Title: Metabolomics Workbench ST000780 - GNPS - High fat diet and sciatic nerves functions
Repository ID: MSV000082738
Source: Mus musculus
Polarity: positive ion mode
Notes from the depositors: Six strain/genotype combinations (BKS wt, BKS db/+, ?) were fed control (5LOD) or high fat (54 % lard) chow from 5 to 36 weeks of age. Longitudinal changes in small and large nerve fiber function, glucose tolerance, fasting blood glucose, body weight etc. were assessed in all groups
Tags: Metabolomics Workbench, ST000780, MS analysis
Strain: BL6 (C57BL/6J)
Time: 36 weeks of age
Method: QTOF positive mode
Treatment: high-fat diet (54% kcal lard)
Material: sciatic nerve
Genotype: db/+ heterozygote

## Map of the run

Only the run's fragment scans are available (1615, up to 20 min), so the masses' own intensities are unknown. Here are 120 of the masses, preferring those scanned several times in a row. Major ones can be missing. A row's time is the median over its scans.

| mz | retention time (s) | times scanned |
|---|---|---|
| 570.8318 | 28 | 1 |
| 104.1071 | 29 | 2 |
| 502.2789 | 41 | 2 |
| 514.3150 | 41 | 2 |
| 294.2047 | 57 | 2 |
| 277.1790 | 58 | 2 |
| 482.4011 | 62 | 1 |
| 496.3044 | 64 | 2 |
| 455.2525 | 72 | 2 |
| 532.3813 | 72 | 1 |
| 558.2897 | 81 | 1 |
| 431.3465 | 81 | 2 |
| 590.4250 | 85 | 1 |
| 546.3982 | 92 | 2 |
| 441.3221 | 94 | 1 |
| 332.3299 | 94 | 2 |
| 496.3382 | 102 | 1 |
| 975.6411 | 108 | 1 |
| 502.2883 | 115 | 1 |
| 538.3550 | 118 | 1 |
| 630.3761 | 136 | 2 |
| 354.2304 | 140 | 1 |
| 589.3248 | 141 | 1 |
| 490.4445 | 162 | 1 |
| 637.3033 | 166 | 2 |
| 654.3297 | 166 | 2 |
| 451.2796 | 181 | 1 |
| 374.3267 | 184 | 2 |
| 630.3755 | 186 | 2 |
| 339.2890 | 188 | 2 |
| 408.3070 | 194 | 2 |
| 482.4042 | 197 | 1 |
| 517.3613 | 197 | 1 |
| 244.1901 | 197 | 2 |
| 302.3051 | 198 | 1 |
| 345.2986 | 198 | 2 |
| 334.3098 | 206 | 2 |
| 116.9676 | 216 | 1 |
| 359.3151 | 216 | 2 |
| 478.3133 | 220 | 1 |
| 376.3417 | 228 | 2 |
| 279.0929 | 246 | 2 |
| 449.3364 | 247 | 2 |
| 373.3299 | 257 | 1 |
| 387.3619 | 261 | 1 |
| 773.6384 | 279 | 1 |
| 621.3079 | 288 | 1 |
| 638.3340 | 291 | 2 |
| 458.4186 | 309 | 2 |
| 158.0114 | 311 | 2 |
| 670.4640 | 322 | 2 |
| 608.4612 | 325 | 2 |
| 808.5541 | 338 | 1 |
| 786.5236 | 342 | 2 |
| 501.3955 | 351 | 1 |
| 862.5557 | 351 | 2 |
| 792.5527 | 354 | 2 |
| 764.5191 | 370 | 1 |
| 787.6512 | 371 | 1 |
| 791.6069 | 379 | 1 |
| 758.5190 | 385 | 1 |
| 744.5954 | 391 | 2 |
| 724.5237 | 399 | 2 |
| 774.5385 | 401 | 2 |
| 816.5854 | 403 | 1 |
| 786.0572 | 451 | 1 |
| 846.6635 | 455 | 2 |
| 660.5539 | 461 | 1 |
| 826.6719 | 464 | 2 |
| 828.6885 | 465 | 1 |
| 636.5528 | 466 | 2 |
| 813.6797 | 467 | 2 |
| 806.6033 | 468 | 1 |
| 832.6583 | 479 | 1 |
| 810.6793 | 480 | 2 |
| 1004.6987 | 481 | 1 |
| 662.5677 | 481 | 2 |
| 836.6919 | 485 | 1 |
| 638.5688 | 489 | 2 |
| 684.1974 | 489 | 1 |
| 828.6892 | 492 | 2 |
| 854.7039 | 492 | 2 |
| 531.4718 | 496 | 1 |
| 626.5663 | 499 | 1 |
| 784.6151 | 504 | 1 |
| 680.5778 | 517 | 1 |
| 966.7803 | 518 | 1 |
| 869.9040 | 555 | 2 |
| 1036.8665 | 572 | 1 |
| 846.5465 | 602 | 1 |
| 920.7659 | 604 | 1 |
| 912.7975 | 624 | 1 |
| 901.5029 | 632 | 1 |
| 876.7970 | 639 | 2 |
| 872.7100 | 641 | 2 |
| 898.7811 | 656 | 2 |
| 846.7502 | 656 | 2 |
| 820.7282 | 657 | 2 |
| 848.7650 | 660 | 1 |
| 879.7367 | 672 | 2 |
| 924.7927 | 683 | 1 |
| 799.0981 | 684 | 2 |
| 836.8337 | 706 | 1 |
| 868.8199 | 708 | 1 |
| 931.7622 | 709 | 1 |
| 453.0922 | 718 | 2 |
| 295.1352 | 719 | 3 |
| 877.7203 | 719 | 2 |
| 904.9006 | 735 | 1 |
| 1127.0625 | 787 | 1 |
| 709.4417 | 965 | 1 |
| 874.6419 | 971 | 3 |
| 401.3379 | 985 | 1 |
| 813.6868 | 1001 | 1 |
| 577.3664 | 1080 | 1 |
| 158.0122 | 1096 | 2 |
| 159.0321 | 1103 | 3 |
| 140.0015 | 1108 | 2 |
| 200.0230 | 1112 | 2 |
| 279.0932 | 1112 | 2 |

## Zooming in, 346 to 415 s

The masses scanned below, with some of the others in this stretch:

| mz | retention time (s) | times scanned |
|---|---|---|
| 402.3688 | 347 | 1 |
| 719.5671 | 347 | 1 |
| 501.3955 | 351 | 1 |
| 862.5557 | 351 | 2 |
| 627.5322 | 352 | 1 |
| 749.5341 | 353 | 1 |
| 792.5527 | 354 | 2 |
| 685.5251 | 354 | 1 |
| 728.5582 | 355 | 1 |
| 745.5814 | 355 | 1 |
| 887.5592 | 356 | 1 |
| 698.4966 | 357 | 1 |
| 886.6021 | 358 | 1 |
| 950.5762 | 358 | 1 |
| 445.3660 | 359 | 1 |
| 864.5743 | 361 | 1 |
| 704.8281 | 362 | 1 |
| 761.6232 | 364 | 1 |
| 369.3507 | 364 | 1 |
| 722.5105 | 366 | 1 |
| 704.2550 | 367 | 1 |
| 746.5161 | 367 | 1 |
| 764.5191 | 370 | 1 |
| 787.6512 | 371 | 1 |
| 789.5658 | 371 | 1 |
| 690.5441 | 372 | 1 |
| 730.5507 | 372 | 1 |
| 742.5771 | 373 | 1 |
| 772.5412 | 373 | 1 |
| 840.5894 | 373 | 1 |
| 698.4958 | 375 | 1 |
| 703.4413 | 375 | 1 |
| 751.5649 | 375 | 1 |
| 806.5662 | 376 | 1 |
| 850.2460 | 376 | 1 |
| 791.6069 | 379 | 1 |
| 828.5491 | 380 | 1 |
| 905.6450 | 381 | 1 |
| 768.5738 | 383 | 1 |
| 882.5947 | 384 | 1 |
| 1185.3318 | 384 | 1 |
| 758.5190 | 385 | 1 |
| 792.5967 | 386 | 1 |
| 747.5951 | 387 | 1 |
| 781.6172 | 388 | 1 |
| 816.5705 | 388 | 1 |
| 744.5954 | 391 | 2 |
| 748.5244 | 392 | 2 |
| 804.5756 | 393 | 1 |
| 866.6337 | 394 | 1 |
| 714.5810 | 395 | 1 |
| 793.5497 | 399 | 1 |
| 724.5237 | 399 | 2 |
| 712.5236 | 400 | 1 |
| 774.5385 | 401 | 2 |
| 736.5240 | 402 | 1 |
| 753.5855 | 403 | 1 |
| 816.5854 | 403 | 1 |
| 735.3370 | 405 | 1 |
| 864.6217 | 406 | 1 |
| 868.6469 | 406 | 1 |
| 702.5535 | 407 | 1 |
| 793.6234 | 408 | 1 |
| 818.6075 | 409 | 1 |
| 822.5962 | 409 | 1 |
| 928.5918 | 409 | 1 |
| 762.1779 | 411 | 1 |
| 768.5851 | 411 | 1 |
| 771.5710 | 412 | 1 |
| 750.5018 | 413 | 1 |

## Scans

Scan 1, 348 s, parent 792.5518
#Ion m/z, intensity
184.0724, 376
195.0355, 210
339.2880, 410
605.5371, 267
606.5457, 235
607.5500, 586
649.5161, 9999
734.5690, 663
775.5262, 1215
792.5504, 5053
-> Tentative composition C45H79NO8P+. A better scan would help confirm this. Estimated probability 0.62.
Peak formulas, by exact mass: 792.5504 = precursor | 775.5262 = C45H76O8P+ | 607.5500 = C42H71O2+ | 339.2880 = C21H39O3+

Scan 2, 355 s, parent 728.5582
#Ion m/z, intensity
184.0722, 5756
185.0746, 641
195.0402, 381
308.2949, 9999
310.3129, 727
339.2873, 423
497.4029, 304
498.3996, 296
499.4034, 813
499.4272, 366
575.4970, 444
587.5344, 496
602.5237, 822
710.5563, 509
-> Tentative composition C41H79NO7P+. Estimated probability 0.77. Likely class: Glycerophospholipids. A better scan would help confirm this.
Peak formulas, by exact mass: 602.5237 = C35H73NO4P+ | 339.2873 = C21H39O3+ | 310.3129 = C20H40NO+ | 308.2949 = C20H38NO+ | 184.0722 = C5H15NO4P+

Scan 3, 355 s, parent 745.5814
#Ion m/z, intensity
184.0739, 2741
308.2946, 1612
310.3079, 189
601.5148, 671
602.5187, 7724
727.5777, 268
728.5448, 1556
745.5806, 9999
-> Tentatively the lipid SM 36:2;O3 (C41H82N2O7P, [M]+). Estimated probability 0.62.
Peak formulas, by exact mass: 745.5806 = precursor | 308.2946 = C20H38NO+ | 184.0739 = C5H15NO4P+

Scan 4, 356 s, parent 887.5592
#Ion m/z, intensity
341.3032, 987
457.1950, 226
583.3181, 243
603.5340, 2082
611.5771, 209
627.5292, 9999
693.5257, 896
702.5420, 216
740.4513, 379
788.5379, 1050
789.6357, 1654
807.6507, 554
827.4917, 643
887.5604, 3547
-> Tentatively the lipid PI 38:4 (C47H83O13P, [M+H]+). Estimated probability 0.62.
Peak formulas, by exact mass: 887.5604 = precursor | 603.5340 = C39H71O4+ | 341.3032 = C21H41O3+

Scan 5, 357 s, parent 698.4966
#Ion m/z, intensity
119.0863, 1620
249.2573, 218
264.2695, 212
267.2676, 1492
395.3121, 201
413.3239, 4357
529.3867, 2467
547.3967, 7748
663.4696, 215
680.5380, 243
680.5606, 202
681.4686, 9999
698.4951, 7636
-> Tentative composition C42H68NO7+. Estimated probability 0.64.
Peak formulas, by exact mass: 698.4951 = precursor | 681.4686 = C42H65O7+ | 547.3967 = C33H55O6+ | 529.3867 = C33H53O5+ | 413.3239 = C24H45O5+ | 267.2676 = C18H35O+ | 119.0863 = C9H11+
Structure candidates for C42H64O7 [M+NH4]+, most likely first: CCCCCCCCCCCCCCCCCC(=O)OCC(O)C1OC(c2ccc(C)c(C)c2)OC2COC(c3ccc(C)c(C)c3)OC21 0.23 | none of these 0.77

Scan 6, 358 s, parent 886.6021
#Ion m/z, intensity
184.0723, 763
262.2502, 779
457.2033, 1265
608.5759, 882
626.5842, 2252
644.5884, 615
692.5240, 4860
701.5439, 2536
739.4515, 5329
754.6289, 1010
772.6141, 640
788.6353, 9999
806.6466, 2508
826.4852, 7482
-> Probably SHexCer 40:1;O2, C46H89NO11S, as [M+Na]+. A better scan would help confirm this. Estimated probability 0.72.
Peak formulas, by exact mass: 806.6466 = C46H89NNaO8+ | 788.6353 = C46H87NNaO7+ | 692.5240 = C39H75NNaO5S+ | 626.5842 = C40H77NNaO2+ | 262.2502 = C16H33NNa+

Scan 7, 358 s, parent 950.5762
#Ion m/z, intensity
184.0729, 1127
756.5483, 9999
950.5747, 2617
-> Tentative composition C49H86NNaO13P+. This ion alone may not settle the call.

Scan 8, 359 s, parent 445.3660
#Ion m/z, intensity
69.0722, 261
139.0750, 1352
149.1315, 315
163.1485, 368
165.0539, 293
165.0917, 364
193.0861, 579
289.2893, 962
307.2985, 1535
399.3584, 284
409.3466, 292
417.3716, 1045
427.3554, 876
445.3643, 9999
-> Ion formula C29H49O3+; adduct and structure open. Estimated probability 0.98.
Peak formulas, by exact mass: 445.3643 = precursor | 427.3554 = C29H47O2+ | 417.3716 = C28H49O2+ | 409.3466 = C29H45O+ | 307.2985 = C21H39O+ | 289.2893 = C21H37+ | 193.0861 = C11H13O3+ | 165.0917 = C10H13O2+ | 165.0539 = C9H9O3+ | 163.1485 = C12H19+ | 149.1315 = C11H17+ | 139.0750 = C8H11O2+

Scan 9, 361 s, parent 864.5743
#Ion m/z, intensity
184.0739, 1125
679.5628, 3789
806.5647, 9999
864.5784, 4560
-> Probably PS 42:6, C48H82NO10P, as [M+H]+. A better scan would help confirm this. Estimated probability 0.81.
Peak formulas, by exact mass: 864.5784 = precursor | 806.5647 = C46H81NO8P+ | 184.0739 = C5H15NO4P+

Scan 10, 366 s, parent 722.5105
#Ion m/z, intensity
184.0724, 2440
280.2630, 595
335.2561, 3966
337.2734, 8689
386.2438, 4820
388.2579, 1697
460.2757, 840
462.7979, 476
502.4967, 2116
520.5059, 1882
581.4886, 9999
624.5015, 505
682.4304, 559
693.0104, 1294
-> Ion formula C41H73NO7P+; adduct and structure open. Estimated probability 0.98. Likely class: Glycerophospholipids.
Peak formulas, by exact mass: 520.5059 = C34H66NO2+ | 502.4967 = C34H64NO+ | 386.2438 = C20H37NO4P+ | 337.2734 = C21H37O3+ | 335.2561 = C21H35O3+ | 280.2630 = C18H34NO+ | 184.0724 = C5H15NO4P+

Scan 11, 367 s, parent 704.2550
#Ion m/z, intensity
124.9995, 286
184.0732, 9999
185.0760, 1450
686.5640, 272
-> Formula candidates: C38H39N3NaO9+ 0.22. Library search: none.

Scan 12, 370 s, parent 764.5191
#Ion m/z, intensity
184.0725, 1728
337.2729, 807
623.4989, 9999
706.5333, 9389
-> Ion formula C43H75NO8P+; adduct and structure open. Estimated probability 0.99. Likely class: Glycerophospholipids.
Peak formulas, by exact mass: 337.2729 = C21H37O3+ | 184.0725 = C5H15NO4P+

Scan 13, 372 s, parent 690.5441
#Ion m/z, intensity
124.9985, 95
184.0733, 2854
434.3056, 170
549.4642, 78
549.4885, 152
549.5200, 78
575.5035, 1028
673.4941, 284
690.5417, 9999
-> Probably PC O-30:1, C38H76NO7P, as [M+H]+. Estimated probability 0.86.
Peak formulas, by exact mass: 690.5417 = precursor | 575.5035 = C37H67O4+ | 549.4885 = C35H65O4+ | 434.3056 = C22H45NO5P+ | 184.0733 = C5H15NO4P+

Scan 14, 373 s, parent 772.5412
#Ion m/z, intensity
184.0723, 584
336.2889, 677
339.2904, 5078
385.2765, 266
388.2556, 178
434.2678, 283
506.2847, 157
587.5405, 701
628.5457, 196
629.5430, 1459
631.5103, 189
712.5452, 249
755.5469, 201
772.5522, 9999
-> Tentatively the lipid PS O-36:3 (C42H78NO9P, [M+H]+). Estimated probability 0.57.
Peak formulas, by exact mass: 772.5522 = precursor | 587.5405 = C39H71O3+ | 434.2678 = C21H41NO6P+ | 339.2904 = C21H39O3+ | 336.2889 = C21H38NO2+ | 184.0723 = C5H15NO4P+

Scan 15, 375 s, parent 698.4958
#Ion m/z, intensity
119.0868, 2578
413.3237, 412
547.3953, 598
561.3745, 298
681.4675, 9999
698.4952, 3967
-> Low-mass fragments fit 119.0868 C9H11+. Formula candidates: C37H68N3O9+ 0.09. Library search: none.

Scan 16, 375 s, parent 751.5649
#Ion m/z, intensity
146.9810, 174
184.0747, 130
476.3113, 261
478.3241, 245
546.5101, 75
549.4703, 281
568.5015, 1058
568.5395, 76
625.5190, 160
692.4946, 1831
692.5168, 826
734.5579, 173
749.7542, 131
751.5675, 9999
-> Mass differences fit C3H9N to 692.4946. No confident formula. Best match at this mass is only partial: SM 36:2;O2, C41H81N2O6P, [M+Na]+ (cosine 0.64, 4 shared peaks).

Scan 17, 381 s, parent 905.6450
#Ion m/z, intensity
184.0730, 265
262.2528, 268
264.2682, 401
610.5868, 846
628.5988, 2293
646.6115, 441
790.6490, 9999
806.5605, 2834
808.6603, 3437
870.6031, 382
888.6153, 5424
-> Tentatively the lipid SHexCer 42:3;O2 (C48H89NO11S, [M+NH4]+). Estimated probability 0.54.
Peak formulas, by exact mass: 806.5605 = C46H80NO8S+ | 646.6115 = C42H80NO3+ | 264.2682 = C18H34N+

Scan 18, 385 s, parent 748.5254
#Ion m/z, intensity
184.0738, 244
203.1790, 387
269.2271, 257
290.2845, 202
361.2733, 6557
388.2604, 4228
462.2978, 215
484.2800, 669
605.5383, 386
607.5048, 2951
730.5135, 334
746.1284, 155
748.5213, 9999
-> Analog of PE O-38:5; mass difference -4.0313, -H4. (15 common, 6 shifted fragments) So [M+H]+ of C43H74NO7P. The formula is firmer than the structure.
Peak formulas, by exact mass: 748.5213 = precursor | 484.2800 = C25H43NO6P+ | 462.2978 = C23H45NO6P+ | 388.2604 = C20H39NO4P+ | 361.2733 = C23H37O3+ | 290.2845 = C20H36N+ | 269.2271 = C20H29+ | 203.1790 = C15H23+

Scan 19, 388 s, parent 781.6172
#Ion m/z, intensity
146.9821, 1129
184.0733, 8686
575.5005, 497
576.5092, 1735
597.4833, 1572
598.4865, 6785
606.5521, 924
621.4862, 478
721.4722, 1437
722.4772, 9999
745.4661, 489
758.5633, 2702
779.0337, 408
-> Ion formula C45H86N2O6P+; adduct and structure open. Estimated probability 0.97. Likely class: Sphingolipids.
Peak formulas, by exact mass: 576.5092 = C33H71NO4P+ | 184.0733 = C5H15NO4P+

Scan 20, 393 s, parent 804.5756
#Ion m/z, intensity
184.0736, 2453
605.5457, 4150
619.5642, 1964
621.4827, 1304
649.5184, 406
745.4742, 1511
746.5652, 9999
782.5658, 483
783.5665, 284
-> Tentatively the lipid PS 37:1 (C43H82NO10P, [M+H]+). A better scan would help confirm this. Estimated probability 0.68.
Peak formulas, by exact mass: 746.5652 = C41H81NO8P+ | 649.5184 = C36H74O7P+ | 621.4827 = C34H70O7P+ | 619.5642 = C40H75O4+ | 184.0736 = C5H15NO4P+

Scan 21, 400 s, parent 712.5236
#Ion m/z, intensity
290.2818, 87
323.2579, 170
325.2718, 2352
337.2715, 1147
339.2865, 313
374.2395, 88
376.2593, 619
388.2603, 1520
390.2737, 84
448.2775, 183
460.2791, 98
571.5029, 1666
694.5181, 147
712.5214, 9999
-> No confident formula. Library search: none. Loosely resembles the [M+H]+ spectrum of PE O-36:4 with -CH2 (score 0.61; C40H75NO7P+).

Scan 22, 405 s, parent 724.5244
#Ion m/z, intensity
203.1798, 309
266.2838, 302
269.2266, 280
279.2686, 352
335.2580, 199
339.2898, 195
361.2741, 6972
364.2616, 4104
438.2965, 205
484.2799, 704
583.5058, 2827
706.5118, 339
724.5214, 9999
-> [M+H]+ of PE O-36:5, C41H74NO7P; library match, given at the level the spectrum supports. Compound class: ether phosphatidylethanolamine.
Peak formulas, by exact mass: 724.5214 = precursor | 583.5058 = C39H67O3+ | 484.2799 = C25H43NO6P+ | 438.2965 = C21H45NO6P+ | 361.2741 = C23H37O3+ | 279.2686 = C19H35O+ | 269.2266 = C20H29+ | 266.2838 = C18H36N+ | 203.1798 = C15H23+

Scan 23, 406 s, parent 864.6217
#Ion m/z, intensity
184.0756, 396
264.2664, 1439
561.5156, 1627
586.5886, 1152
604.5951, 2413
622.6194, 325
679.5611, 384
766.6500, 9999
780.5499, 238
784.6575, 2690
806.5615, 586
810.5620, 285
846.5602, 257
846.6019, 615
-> Tentative composition C46H90NO11S+. A better scan would help confirm this.

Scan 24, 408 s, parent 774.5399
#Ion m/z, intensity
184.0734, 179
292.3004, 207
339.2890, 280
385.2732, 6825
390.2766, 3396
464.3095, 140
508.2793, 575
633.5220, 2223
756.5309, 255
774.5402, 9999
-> Likely formula C45H76NO7P ([M+H]+, ion C45H77NO7P+). Estimated probability 1.00. Likely class: Glycerophospholipids.
Peak formulas, by exact mass: 774.5402 = precursor | 508.2793 = C27H43NO6P+ | 339.2890 = C21H39O3+

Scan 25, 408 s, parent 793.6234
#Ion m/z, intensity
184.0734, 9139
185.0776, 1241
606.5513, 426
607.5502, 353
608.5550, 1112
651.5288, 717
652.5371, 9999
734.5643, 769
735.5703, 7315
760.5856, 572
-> Tentative composition C46H86N2O6P+. Estimated probability 0.65.
Peak formulas, by exact mass: 735.5703 = C44H80O6P+ | 184.0734 = C5H15NO4P+

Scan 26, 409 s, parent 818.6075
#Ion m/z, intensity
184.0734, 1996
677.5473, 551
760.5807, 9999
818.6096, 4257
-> Tentatively the lipid PC O-40:7 (C48H84NO7P, [M+H]+). Estimated probability 0.70.
Peak formulas, by exact mass: 818.6096 = precursor | 760.5807 = C46H81O6P+• | 184.0734 = C5H15NO4P+

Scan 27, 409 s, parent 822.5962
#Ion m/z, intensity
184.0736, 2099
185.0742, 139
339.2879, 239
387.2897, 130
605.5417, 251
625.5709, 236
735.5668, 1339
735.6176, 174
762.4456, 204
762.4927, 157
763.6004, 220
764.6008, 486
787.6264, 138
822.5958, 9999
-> Tentative composition C47H85NO8P+. Estimated probability 0.88. Likely class: Glycerophospholipids.
Peak formulas, by exact mass: 822.5958 = precursor | 763.6004 = C46H84O6P+ | 735.5668 = C44H80O6P+ | 387.2897 = C25H39O3+ | 339.2879 = C21H39O3+ | 184.0736 = C5H15NO4P+

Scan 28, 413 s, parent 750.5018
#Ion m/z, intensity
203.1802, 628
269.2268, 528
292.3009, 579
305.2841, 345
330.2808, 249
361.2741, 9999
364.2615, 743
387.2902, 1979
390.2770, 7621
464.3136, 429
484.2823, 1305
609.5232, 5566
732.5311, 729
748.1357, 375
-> Tentative composition C42H73NO8P+. This spectrum alone may not be enough to confirm it. Estimated probability 0.52.
Peak formulas, by exact mass: 609.5232 = C41H69O3+ | 484.2823 = C25H43NO6P+ | 464.3136 = C23H47NO6P+ | 387.2902 = C25H39O3+ | 361.2741 = C23H37O3+ | 292.3009 = C20H38N+ | 269.2268 = C20H29+ | 203.1802 = C15H23+

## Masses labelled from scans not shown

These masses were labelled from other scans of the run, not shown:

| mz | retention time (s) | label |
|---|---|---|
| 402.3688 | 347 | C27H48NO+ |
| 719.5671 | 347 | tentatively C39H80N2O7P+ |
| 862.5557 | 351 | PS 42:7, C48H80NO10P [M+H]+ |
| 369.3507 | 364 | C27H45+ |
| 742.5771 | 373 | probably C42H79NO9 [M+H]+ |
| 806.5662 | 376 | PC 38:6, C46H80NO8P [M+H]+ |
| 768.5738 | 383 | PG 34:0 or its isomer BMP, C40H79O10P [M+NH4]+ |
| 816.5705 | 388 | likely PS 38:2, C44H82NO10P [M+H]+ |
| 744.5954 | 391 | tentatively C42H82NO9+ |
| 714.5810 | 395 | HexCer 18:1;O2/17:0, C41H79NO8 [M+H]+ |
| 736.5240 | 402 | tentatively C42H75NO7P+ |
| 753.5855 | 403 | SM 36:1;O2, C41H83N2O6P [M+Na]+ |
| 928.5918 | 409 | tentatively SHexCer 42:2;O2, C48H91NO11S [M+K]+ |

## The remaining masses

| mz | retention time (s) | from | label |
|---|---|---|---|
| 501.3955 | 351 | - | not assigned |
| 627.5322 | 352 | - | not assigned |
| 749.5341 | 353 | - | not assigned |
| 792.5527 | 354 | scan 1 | tentatively C45H79NO8P+ |
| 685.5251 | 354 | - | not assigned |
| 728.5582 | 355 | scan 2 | tentatively C41H79NO7P+ |
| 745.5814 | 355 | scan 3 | tentatively SM 36:2;O3, C41H82N2O7P [M]+ |
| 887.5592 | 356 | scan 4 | tentatively PI 38:4, C47H83O13P [M+H]+ |
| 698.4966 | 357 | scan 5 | tentatively C42H68NO7+ |
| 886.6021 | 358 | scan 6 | likely SHexCer 40:1;O2, C46H89NO11S [M+Na]+ |
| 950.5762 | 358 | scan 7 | tentatively C49H86NNaO13P+ |
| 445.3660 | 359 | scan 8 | C29H49O3+ |
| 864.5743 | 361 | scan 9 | likely PS 42:6, C48H82NO10P [M+H]+ |
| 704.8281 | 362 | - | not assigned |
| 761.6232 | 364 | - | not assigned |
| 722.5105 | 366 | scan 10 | C41H73NO7P+ |
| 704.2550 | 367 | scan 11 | not assigned |
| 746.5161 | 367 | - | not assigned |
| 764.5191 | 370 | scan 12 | C43H75NO8P+ |
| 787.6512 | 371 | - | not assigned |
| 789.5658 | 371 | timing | probably [M+NH4]+ of the molecule that gives 772.5412 (tentatively PS O-36:3) |
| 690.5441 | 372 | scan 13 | likely PC O-30:1, C38H76NO7P [M+H]+ |
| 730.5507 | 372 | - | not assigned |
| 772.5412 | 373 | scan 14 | tentatively PS O-36:3, C42H78NO9P [M+H]+ |
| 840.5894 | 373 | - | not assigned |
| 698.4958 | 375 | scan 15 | not assigned |
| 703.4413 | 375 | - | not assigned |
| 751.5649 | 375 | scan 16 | not assigned |
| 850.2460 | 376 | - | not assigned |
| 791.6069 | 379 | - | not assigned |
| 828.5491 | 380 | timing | probably [M+Na]+ of the molecule that gives 806.5662 (PC 38:6) |
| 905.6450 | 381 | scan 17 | tentatively SHexCer 42:3;O2, C48H89NO11S [M+NH4]+ |
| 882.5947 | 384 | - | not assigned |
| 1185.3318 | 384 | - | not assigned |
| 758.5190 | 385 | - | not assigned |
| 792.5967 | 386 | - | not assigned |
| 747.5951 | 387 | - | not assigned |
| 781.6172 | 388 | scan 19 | C45H86N2O6P+ |
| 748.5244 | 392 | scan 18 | probably C43H74NO7P [M+H]+ |
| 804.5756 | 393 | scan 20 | tentatively PS 37:1, C43H82NO10P [M+H]+ |
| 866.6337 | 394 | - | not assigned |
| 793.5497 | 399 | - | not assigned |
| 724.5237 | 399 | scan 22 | putatively PE O-36:5, C41H74NO7P [M+H]+ |
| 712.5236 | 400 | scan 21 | not assigned |
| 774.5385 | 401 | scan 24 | probably C45H76NO7P [M+H]+ |
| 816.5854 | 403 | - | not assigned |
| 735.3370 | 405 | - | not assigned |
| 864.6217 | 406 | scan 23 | tentatively C46H90NO11S+ |
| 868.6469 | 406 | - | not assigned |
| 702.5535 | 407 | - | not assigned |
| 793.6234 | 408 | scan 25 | tentatively C46H86N2O6P+ |
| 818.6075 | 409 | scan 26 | tentatively PC O-40:7, C48H84NO7P [M+H]+ |
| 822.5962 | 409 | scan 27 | tentatively C47H85NO8P+ |
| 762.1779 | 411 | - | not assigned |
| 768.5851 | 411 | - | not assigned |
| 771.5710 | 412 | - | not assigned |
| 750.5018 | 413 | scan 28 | tentatively C42H73NO8P+ |

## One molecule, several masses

- At 373 s, 2 masses probably come from one molecule, tentatively PS O-36:3 (C42H78NO9P): 772.5412 [M+H]+ and 789.5658 [M+NH4]+.
- At 376 s, 2 masses probably come from one molecule, PC 38:6 (C46H80NO8P): 806.5662 [M+H]+ and 828.5491 [M+Na]+.